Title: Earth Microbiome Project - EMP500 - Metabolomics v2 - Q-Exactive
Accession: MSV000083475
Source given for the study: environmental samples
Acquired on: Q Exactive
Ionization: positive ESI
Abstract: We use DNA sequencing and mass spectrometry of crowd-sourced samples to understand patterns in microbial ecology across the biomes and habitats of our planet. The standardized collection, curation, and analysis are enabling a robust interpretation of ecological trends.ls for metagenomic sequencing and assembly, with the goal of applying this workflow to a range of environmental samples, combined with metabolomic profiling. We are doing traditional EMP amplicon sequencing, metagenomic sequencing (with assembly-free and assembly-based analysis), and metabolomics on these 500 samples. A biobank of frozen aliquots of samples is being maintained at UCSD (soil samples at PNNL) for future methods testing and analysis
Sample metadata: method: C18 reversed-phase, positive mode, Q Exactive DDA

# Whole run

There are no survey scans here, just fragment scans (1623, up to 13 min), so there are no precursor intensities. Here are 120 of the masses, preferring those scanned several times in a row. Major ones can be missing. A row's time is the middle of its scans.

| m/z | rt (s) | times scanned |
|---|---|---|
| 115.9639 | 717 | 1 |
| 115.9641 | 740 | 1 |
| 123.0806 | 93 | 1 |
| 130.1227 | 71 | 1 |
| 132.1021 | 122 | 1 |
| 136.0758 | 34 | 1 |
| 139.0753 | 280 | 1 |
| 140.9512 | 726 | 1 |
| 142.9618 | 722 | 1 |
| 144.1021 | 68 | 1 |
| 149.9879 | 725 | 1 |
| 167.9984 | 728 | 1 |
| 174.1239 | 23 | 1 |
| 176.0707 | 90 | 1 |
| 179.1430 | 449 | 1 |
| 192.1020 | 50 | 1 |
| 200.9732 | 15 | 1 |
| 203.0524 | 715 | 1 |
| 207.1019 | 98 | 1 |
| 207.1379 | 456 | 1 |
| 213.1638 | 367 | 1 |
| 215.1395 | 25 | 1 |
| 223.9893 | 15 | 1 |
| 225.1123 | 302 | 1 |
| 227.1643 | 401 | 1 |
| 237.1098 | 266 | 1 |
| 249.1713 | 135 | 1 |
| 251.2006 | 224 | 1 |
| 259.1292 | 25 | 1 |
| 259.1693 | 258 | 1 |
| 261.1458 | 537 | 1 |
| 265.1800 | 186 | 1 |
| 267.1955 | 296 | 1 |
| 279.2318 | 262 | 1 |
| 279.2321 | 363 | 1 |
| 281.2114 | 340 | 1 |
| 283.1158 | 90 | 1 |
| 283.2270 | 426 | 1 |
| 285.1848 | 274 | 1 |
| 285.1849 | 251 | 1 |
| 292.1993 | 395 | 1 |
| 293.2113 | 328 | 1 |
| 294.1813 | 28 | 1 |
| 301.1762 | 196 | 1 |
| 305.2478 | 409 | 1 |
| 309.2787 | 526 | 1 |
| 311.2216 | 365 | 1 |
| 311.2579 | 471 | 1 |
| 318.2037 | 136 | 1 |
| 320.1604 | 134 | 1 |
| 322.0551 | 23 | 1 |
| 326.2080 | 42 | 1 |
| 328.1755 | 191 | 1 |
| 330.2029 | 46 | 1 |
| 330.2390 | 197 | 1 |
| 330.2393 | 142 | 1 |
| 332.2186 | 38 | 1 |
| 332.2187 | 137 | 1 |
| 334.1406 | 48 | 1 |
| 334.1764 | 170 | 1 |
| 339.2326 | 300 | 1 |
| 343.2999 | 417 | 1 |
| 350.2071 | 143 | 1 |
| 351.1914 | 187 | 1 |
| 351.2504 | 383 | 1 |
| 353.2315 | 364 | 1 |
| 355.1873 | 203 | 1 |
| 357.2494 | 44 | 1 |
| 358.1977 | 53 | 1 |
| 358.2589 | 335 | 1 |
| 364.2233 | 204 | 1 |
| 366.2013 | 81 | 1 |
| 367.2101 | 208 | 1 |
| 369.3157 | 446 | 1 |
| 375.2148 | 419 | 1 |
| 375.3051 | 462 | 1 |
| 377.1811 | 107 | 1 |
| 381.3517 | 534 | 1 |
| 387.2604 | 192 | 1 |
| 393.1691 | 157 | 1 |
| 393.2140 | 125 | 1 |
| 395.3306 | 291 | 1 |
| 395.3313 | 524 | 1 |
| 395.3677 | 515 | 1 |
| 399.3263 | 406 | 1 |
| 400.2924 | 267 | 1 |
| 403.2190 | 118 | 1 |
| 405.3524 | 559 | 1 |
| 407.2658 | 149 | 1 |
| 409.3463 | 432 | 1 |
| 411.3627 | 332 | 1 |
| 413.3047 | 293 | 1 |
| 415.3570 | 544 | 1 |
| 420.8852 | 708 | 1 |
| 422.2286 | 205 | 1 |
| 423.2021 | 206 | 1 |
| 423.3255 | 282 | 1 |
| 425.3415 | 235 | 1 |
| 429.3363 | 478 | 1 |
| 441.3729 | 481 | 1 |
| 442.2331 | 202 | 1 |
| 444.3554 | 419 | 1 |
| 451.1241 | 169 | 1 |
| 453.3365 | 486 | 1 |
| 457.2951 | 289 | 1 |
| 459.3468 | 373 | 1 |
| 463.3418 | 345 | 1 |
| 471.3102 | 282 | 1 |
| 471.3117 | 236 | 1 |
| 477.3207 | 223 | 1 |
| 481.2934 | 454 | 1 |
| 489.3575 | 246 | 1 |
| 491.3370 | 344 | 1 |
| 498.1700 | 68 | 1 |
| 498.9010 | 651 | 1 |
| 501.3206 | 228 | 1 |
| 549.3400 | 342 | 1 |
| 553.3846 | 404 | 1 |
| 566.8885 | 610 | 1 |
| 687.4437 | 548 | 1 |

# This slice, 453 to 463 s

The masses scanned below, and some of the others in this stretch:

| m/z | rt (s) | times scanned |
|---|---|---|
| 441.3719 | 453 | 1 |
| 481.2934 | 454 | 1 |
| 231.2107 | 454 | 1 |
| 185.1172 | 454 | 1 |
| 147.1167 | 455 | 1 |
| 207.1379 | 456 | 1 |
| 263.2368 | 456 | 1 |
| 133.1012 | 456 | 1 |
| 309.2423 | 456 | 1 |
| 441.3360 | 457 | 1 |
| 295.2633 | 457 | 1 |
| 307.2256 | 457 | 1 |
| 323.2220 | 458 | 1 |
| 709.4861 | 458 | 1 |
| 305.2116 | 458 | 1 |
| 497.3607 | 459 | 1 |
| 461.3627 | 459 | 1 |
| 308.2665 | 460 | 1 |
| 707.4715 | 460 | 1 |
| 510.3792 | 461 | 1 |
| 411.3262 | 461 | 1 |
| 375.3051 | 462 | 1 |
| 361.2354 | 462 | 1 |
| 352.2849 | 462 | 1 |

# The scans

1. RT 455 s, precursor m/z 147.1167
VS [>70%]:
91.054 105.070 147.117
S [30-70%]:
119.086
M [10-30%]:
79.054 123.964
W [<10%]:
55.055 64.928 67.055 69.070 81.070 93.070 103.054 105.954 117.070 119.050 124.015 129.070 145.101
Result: The ion is C11H15+.
Peak formulas, by exact mass: 119.086 C9H11+ (loss of C2H4); 105.070 C8H9+ (loss of C3H6); 93.070 C7H9+ (loss of C4H6); 91.054 C7H7+ (loss of C4H8); 81.070 C6H9+ (loss of C5H6); 79.054 C6H7+ (loss of C5H8); 67.055 C5H7+ (loss of C6H8)

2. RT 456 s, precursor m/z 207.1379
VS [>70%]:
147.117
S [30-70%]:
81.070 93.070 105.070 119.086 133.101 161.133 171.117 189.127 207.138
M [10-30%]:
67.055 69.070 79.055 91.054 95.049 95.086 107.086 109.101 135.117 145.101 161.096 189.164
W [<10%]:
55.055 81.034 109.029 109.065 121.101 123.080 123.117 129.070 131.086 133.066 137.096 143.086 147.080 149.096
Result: The ion is C13H19O2+.
Peak formulas, by exact mass: 207.138 precursor; 189.127 C13H17O+ (loss of H2O); 171.117 C13H15+ (loss of 2 H2O); 161.133 C12H17+ (loss of CH2O2); 161.096 C11H13O+ (loss of C2H6O); 149.096 C10H13O+ (loss of C3H6O); 147.080 C10H11O+ (loss of C3H8O); 143.086 C11H11+; 137.096 C9H13O+ (loss of C4H6O); 129.070 C10H9+; 123.117 C9H15+ (loss of C4H4O2); 123.080 C8H11O+ (loss of C5H8O); 119.086 C9H11+ (loss of C4H8O2); 109.101 C8H13+ (loss of C5H6O2); 109.065 C7H9O+ (loss of C6H10O); 109.029 C6H5O2+ (loss of C7H14); 107.086 C8H11+ (loss of C5H8O2); 105.070 C8H9+ (loss of C5H10O2); 95.086 C7H11+ (loss of C6H8O2); 95.049 C6H7O+ (loss of C7H12O); 93.070 C7H9+ (loss of C6H10O2); 91.054 C7H7+ (loss of C6H12O2); 81.070 C6H9+ (loss of C7H10O2); 81.034 C5H5O+ (loss of C8H14O); 79.055 C6H7+ (loss of C7H12O2); 69.070 C5H9+ (loss of C8H10O2); 67.055 C5H7+ (loss of C8H12O2); 55.055 C4H7+ (loss of C9H12O2)

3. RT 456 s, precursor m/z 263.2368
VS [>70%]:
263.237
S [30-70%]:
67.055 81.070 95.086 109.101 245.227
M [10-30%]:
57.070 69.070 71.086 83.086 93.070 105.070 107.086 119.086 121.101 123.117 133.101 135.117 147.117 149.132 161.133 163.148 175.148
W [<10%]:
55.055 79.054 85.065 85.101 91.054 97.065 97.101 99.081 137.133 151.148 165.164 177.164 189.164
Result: The ion is C18H31O+. Likely class: Fatty Acyls.
Peak formulas, by exact mass: 263.237 precursor; 245.227 C18H29+ (loss of H2O); 189.164 C14H21+ (loss of C4H10O); 177.164 C13H21+ (loss of C5H10O); 175.148 C13H19+ (loss of C5H12O); 165.164 C12H21+ (loss of C6H10O); 163.148 C12H19+ (loss of C6H12O); 161.133 C12H17+ (loss of C6H14O); 151.148 C11H19+ (loss of C7H12O); 149.132 C11H17+ (loss of C7H14O); 137.133 C10H17+ (loss of C8H14O); 123.117 C9H15+ (loss of C9H16O); 119.086 C9H11+ (loss of C9H20O); 109.101 C8H13+ (loss of C10H18O); 107.086 C8H11+ (loss of C10H20O); 105.070 C8H9+ (loss of C10H22O); 99.081 C6H11O+ (loss of C12H20); 97.101 C7H13+ (loss of C11H18O); 97.065 C6H9O+ (loss of C12H22); 95.086 C7H11+ (loss of C11H20O); 93.070 C7H9+ (loss of C11H22O); 91.054 C7H7+ (loss of C11H24O); 85.101 C6H13+ (loss of C12H18O); 85.065 C5H9O+ (loss of C13H22); 83.086 C6H11+ (loss of C12H20O); 81.070 C6H9+ (loss of C12H22O); 79.054 C6H7+ (loss of C12H24O); 71.086 C5H11+ (loss of C13H20O); 69.070 C5H9+ (loss of C13H22O); 67.055 C5H7+ (loss of C13H24O); 57.070 C4H9+; 55.055 C4H7+

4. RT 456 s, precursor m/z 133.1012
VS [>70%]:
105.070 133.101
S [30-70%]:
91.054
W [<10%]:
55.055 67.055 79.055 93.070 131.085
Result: The ion is C10H13+.
Peak formulas, by exact mass: 105.070 C8H9+ (loss of C2H4); 91.054 C7H7+ (loss of C3H6); 79.055 C6H7+ (loss of C4H6)

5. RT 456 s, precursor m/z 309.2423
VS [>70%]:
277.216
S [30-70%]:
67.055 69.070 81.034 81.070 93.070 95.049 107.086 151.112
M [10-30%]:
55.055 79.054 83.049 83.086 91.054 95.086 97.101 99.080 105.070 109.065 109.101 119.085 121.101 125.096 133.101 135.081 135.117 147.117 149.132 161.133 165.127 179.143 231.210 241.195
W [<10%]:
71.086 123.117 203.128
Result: The ion is C19H33O3+. Likely class: Fatty Acyls.
Peak formulas, by exact mass: 277.216 C18H29O2+ (loss of CH4O); 241.195 C18H25+; 231.210 C17H27+ (loss of C2H6O3); 179.143 C12H19O+ (loss of C7H14O2); 165.127 C11H17O+ (loss of C8H16O2); 161.133 C12H17+ (loss of C7H16O3); 151.112 C10H15O+ (loss of C9H18O2); 149.132 C11H17+ (loss of C8H16O3); 135.081 C9H11O+ (loss of C10H22O2); 125.096 C8H13O+ (loss of C11H20O2); 123.117 C9H15+ (loss of C10H18O3); 119.085 C9H11+ (loss of C10H22O3); 109.101 C8H13+; 109.065 C7H9O+; 107.086 C8H11+; 105.070 C8H9+; 99.080 C6H11O+; 97.101 C7H13+; 95.086 C7H11+; 95.049 C6H7O+; 93.070 C7H9+; 91.054 C7H7+; 83.086 C6H11+; 83.049 C5H7O+; 81.070 C6H9+; 81.034 C5H5O+; 79.054 C6H7+; 71.086 C5H11+; 69.070 C5H9+; 67.055 C5H7+; 55.055 C4H7+

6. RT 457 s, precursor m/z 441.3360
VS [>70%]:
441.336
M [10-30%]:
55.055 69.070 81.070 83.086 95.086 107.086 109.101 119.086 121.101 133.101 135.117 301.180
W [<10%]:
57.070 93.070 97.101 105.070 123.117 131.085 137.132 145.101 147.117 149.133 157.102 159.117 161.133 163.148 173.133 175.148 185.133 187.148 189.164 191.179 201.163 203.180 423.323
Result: The ion is C29H45O3+.
Peak formulas, by exact mass: 441.336 precursor; 301.180 C19H25O3+ (loss of C10H20); 203.180 C15H23+; 201.163 C15H21+; 191.179 C14H23+; 189.164 C14H21+; 187.148 C14H19+; 185.133 C14H17+; 175.148 C13H19+; 173.133 C13H17+; 163.148 C12H19+; 161.133 C12H17+; 157.102 C12H13+; 149.133 C11H17+; 137.132 C10H17+; 123.117 C9H15+; 119.086 C9H11+; 109.101 C8H13+; 107.086 C8H11+; 105.070 C8H9+; 97.101 C7H13+; 95.086 C7H11+; 93.070 C7H9+; 83.086 C6H11+; 81.070 C6H9+; 69.070 C5H9+; 57.070 C4H9+; 55.055 C4H7+

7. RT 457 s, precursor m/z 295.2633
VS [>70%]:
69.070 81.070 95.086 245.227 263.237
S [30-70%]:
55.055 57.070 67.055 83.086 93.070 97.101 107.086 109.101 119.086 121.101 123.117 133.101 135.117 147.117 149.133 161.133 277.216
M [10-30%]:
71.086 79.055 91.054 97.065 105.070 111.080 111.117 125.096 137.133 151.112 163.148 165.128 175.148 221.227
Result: A weak lead: FA 18:1;O methyl ester, C19H36O3, [M+H-H2O]+.
Peak formulas, by exact mass: 263.237 C18H31O+ (loss of CH4O); 245.227 C18H29+; 221.227 C16H29+ (loss of C3H6O2); 165.128 C11H17O+ (loss of C8H18O); 163.148 C12H19+ (loss of C7H16O2); 161.133 C12H17+; 151.112 C10H15O+ (loss of C9H20O); 149.133 C11H17+ (loss of C8H18O2); 137.133 C10H17+ (loss of C9H18O2); 125.096 C8H13O+ (loss of C11H22O); 123.117 C9H15+ (loss of C10H20O2); 119.086 C9H11+; 111.117 C8H15+ (loss of C11H20O2); 111.080 C7H11O+ (loss of C12H24O); 109.101 C8H13+ (loss of C11H22O2); 107.086 C8H11+ (loss of C11H24O2); 105.070 C8H9+; 97.101 C7H13+ (loss of C12H22O2); 97.065 C6H9O+ (loss of C13H26O); 95.086 C7H11+; 93.070 C7H9+; 91.054 C7H7+; 83.086 C6H11+; 81.070 C6H9+; 79.055 C6H7+; 71.086 C5H11+; 69.070 C5H9+; 67.055 C5H7+; 57.070 C4H9+; 55.055 C4H7+

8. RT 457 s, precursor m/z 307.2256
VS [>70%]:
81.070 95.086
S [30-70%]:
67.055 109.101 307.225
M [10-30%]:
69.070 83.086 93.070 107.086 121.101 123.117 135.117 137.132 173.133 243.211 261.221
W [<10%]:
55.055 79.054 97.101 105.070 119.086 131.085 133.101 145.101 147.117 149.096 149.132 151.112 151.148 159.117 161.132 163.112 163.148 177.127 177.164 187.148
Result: C19H31O3+ fits the precursor's mass; [M+H]+ of C19H30O3. Structure not assigned.
Peak formulas, by exact mass: 307.225 precursor; 261.221 C18H29O+ (loss of CH2O2); 243.211 C18H27+ (loss of CH2O2 + H2O); 187.148 C14H19+ (loss of C5H12O3); 177.164 C13H21+ (loss of C6H10O3); 177.127 C12H17O+ (loss of C7H14O2); 173.133 C13H17+ (loss of C6H14O3); 163.148 C12H19+ (loss of C7H12O3); 163.112 C11H15O+ (loss of C8H16O2); 161.132 C12H17+ (loss of C7H14O3); 151.148 C11H19+ (loss of C8H12O3); 151.112 C10H15O+ (loss of C9H16O2); 149.132 C11H17+ (loss of C8H14O3); 149.096 C10H13O+ (loss of C9H18O2); 137.132 C10H17+ (loss of C9H14O3); 123.117 C9H15+ (loss of C10H16O3); 119.086 C9H11+ (loss of C10H20O3); 109.101 C8H13+ (loss of C11H18O3); 107.086 C8H11+; 105.070 C8H9+; 97.101 C7H13+; 95.086 C7H11+; 93.070 C7H9+; 83.086 C6H11+; 81.070 C6H9+; 79.054 C6H7+; 69.070 C5H9+; 67.055 C5H7+; 55.055 C4H7+

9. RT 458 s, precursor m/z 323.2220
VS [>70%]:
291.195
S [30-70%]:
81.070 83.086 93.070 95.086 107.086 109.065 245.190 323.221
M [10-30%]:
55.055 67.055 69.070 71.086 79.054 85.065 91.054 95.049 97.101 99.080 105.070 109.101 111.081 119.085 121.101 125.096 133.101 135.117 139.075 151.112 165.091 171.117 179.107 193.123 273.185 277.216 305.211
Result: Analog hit: FA 18:3;O2 | [M+H-H2O]+ | delta +30.0106 | +CH2O. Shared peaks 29, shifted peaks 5. That gives C19H31O4+. Treat the relationship as a lead only.
Peak formulas, by exact mass: 323.221 precursor; 305.211 C19H29O3+ (loss of H2O); 193.123 C12H17O2+ (loss of C7H14O2); 179.107 C11H15O2+ (loss of C8H16O2); 165.091 C10H13O2+ (loss of C9H18O2); 151.112 C10H15O+ (loss of C9H16O3); 139.075 C8H11O2+ (loss of C11H20O2); 125.096 C8H13O+ (loss of C11H18O3); 119.085 C9H11+; 111.081 C7H11O+; 109.101 C8H13+; 109.065 C7H9O+; 107.086 C8H11+; 105.070 C8H9+; 99.080 C6H11O+; 97.101 C7H13+; 95.086 C7H11+; 95.049 C6H7O+; 93.070 C7H9+; 91.054 C7H7+; 85.065 C5H9O+; 83.086 C6H11+; 81.070 C6H9+; 79.054 C6H7+; 69.070 C5H9+; 67.055 C5H7+; 55.055 C4H7+

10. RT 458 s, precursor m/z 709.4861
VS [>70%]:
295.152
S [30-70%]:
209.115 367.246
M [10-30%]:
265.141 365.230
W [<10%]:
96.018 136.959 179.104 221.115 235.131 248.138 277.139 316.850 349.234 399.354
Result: Unassigned.

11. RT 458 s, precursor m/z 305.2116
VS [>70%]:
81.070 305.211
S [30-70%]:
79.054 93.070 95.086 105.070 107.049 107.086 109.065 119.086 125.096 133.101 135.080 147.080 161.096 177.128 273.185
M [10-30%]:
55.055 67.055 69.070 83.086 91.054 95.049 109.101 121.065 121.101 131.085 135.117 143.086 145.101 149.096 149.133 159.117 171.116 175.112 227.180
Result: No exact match. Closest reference: FA 18:3;O2 ([M+H-H2O]+ 293.2111), shifted by +12.0000 (+C). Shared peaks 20, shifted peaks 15. Ion formula C19H29O3+. The scaffold is a hypothesis.
Peak formulas, by exact mass: 305.211 precursor; 177.128 C12H17O+ (loss of C7H12O2); 175.112 C12H15O+ (loss of C7H14O2); 171.116 C13H15+ (loss of C6H14O3); 161.096 C11H13O+ (loss of C8H16O2); 149.096 C10H13O+ (loss of C9H16O2); 147.080 C10H11O+ (loss of C9H18O2); 143.086 C11H11+ (loss of C8H18O3); 135.080 C9H11O+ (loss of C10H18O2); 125.096 C8H13O+ (loss of C11H16O2); 121.065 C8H9O+ (loss of C11H20O2); 119.086 C9H11+ (loss of C10H18O3); 109.101 C8H13+ (loss of C11H16O3); 109.065 C7H9O+ (loss of C12H20O2); 107.086 C8H11+ (loss of C11H18O3); 107.049 C7H7O+ (loss of C12H22O2); 105.070 C8H9+; 95.086 C7H11+; 95.049 C6H7O+; 93.070 C7H9+; 91.054 C7H7+; 83.086 C6H11+; 81.070 C6H9+; 79.054 C6H7+; 69.070 C5H9+; 67.055 C5H7+; 55.055 C4H7+

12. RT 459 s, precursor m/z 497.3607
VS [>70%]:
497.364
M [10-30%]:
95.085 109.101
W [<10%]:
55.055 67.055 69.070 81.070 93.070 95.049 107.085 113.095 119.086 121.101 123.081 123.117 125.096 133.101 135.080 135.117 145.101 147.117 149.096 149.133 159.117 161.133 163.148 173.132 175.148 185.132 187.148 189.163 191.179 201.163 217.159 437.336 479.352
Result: The ion is C32H49O4+. Likely class: Prenol lipids.
Peak formulas, by exact mass: 497.364 precursor; 479.352 C32H47O3+ (loss of H2O); 217.159 C15H21O+; 191.179 C14H23+; 189.163 C14H21+; 187.148 C14H19+; 185.132 C14H17+; 175.148 C13H19+; 173.132 C13H17+; 163.148 C12H19+; 161.133 C12H17+; 149.133 C11H17+; 149.096 C10H13O+; 135.080 C9H11O+; 125.096 C8H13O+; 123.117 C9H15+; 123.081 C8H11O+; 119.086 C9H11+; 113.095 C7H13O+; 109.101 C8H13+; 107.085 C8H11+; 95.085 C7H11+; 95.049 C6H7O+; 93.070 C7H9+; 81.070 C6H9+; 69.070 C5H9+; 67.055 C5H7+; 55.055 C4H7+

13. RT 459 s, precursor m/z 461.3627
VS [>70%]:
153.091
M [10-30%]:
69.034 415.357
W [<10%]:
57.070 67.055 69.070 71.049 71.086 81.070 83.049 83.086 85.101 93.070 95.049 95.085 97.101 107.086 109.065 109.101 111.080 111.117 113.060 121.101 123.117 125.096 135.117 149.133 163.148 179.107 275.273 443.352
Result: The ion is C29H49O4+.
Peak formulas, by exact mass: 443.352 C29H47O3+ (loss of H2O); 415.357 C28H47O2+ (loss of CH2O2); 275.273 C20H35+ (loss of C9H14O4); 179.107 C11H15O2+; 153.091 C9H13O2+; 125.096 C8H13O+; 111.080 C7H11O+; 109.101 C8H13+; 109.065 C7H9O+; 107.086 C8H11+; 95.085 C7H11+; 93.070 C7H9+; 81.070 C6H9+; 71.049 C4H7O+; 69.070 C5H9+; 69.034 C4H5O+

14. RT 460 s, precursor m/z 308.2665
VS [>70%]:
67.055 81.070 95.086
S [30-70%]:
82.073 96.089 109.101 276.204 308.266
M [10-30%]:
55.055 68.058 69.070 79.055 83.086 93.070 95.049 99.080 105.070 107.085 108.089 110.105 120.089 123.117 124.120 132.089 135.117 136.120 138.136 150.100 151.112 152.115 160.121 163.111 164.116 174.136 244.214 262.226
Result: The ion is C20H35O2+. What was isolated is the M+1 isotope of that ion.

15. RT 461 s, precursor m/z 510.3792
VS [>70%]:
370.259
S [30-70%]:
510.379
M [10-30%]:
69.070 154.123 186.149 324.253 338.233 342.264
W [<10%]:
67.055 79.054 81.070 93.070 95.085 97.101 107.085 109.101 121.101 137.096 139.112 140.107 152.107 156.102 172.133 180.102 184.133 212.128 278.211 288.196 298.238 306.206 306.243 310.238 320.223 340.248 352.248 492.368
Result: Ion formula probably C29H52NO6+.
Peak formulas, by exact mass: 510.379 precursor; 492.368 C29H50NO5+ (loss of H2O); 370.259 C20H36NO5+ (loss of C9H16O); 352.248 C20H34NO4+ (loss of C9H18O2); 342.264 C19H36NO4+ (loss of C10H16O2); 340.248 C19H34NO4+ (loss of C10H18O2); 338.233 C19H32NO4+ (loss of C10H20O2); 324.253 C19H34NO3+ (loss of C10H18O3); 320.223 C19H30NO3+ (loss of C10H22O3); 310.238 C18H32NO3+; 306.243 C19H32NO2+; 306.206 C18H28NO3+; 278.211 C17H28NO2+; 212.128 C11H18NO3+; 186.149 C10H20NO2+; 184.133 C10H18NO2+; 180.102 C10H14NO2+; 172.133 C9H18NO2+; 156.102 C8H14NO2+; 154.123 C9H16NO+; 152.107 C9H14NO+; 140.107 C8H14NO+; 139.112 C9H15O+; 137.096 C9H13O+; 109.101 C8H13+; 107.085 C8H11+; 97.101 C7H13+; 95.085 C7H11+; 93.070 C7H9+; 81.070 C6H9+; 79.054 C6H7+; 69.070 C5H9+; 67.055 C5H7+

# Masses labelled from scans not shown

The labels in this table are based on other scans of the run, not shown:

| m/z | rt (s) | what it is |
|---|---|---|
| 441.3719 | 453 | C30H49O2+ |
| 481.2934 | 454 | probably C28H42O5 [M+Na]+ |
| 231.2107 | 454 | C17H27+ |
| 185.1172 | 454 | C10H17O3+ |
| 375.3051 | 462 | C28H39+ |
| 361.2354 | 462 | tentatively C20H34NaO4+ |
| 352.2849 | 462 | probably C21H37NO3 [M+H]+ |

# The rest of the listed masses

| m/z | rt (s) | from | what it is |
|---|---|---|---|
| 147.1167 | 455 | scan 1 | C11H15+ |
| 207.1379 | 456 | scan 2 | C13H19O2+ |
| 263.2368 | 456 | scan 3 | C18H31O+ |
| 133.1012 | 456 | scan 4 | C10H13+ |
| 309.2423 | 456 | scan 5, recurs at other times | C19H33O3+ (perhaps background, or a peak's tail) |
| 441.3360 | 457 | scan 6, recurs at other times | C29H45O3+ (perhaps background, or a peak's tail) |
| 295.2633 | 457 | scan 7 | tentatively FA 18:1;O methyl ester, C19H36O3 [M+H-H2O]+ |
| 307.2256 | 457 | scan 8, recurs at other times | probably C19H30O3 [M+H]+ (perhaps background, or a peak's tail) |
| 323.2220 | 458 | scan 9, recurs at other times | C19H31O4+ (perhaps background, or a peak's tail) |
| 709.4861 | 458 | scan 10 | unknown |
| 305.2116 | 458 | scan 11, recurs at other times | C19H29O3+ (perhaps background, or a peak's tail) |
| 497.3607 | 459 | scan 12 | C32H49O4+ |
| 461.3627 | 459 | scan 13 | C29H49O4+ |
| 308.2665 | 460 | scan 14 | perhaps an isotope peak of C20H35O2+ |
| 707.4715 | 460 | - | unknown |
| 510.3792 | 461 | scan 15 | tentatively C29H52NO6+ |
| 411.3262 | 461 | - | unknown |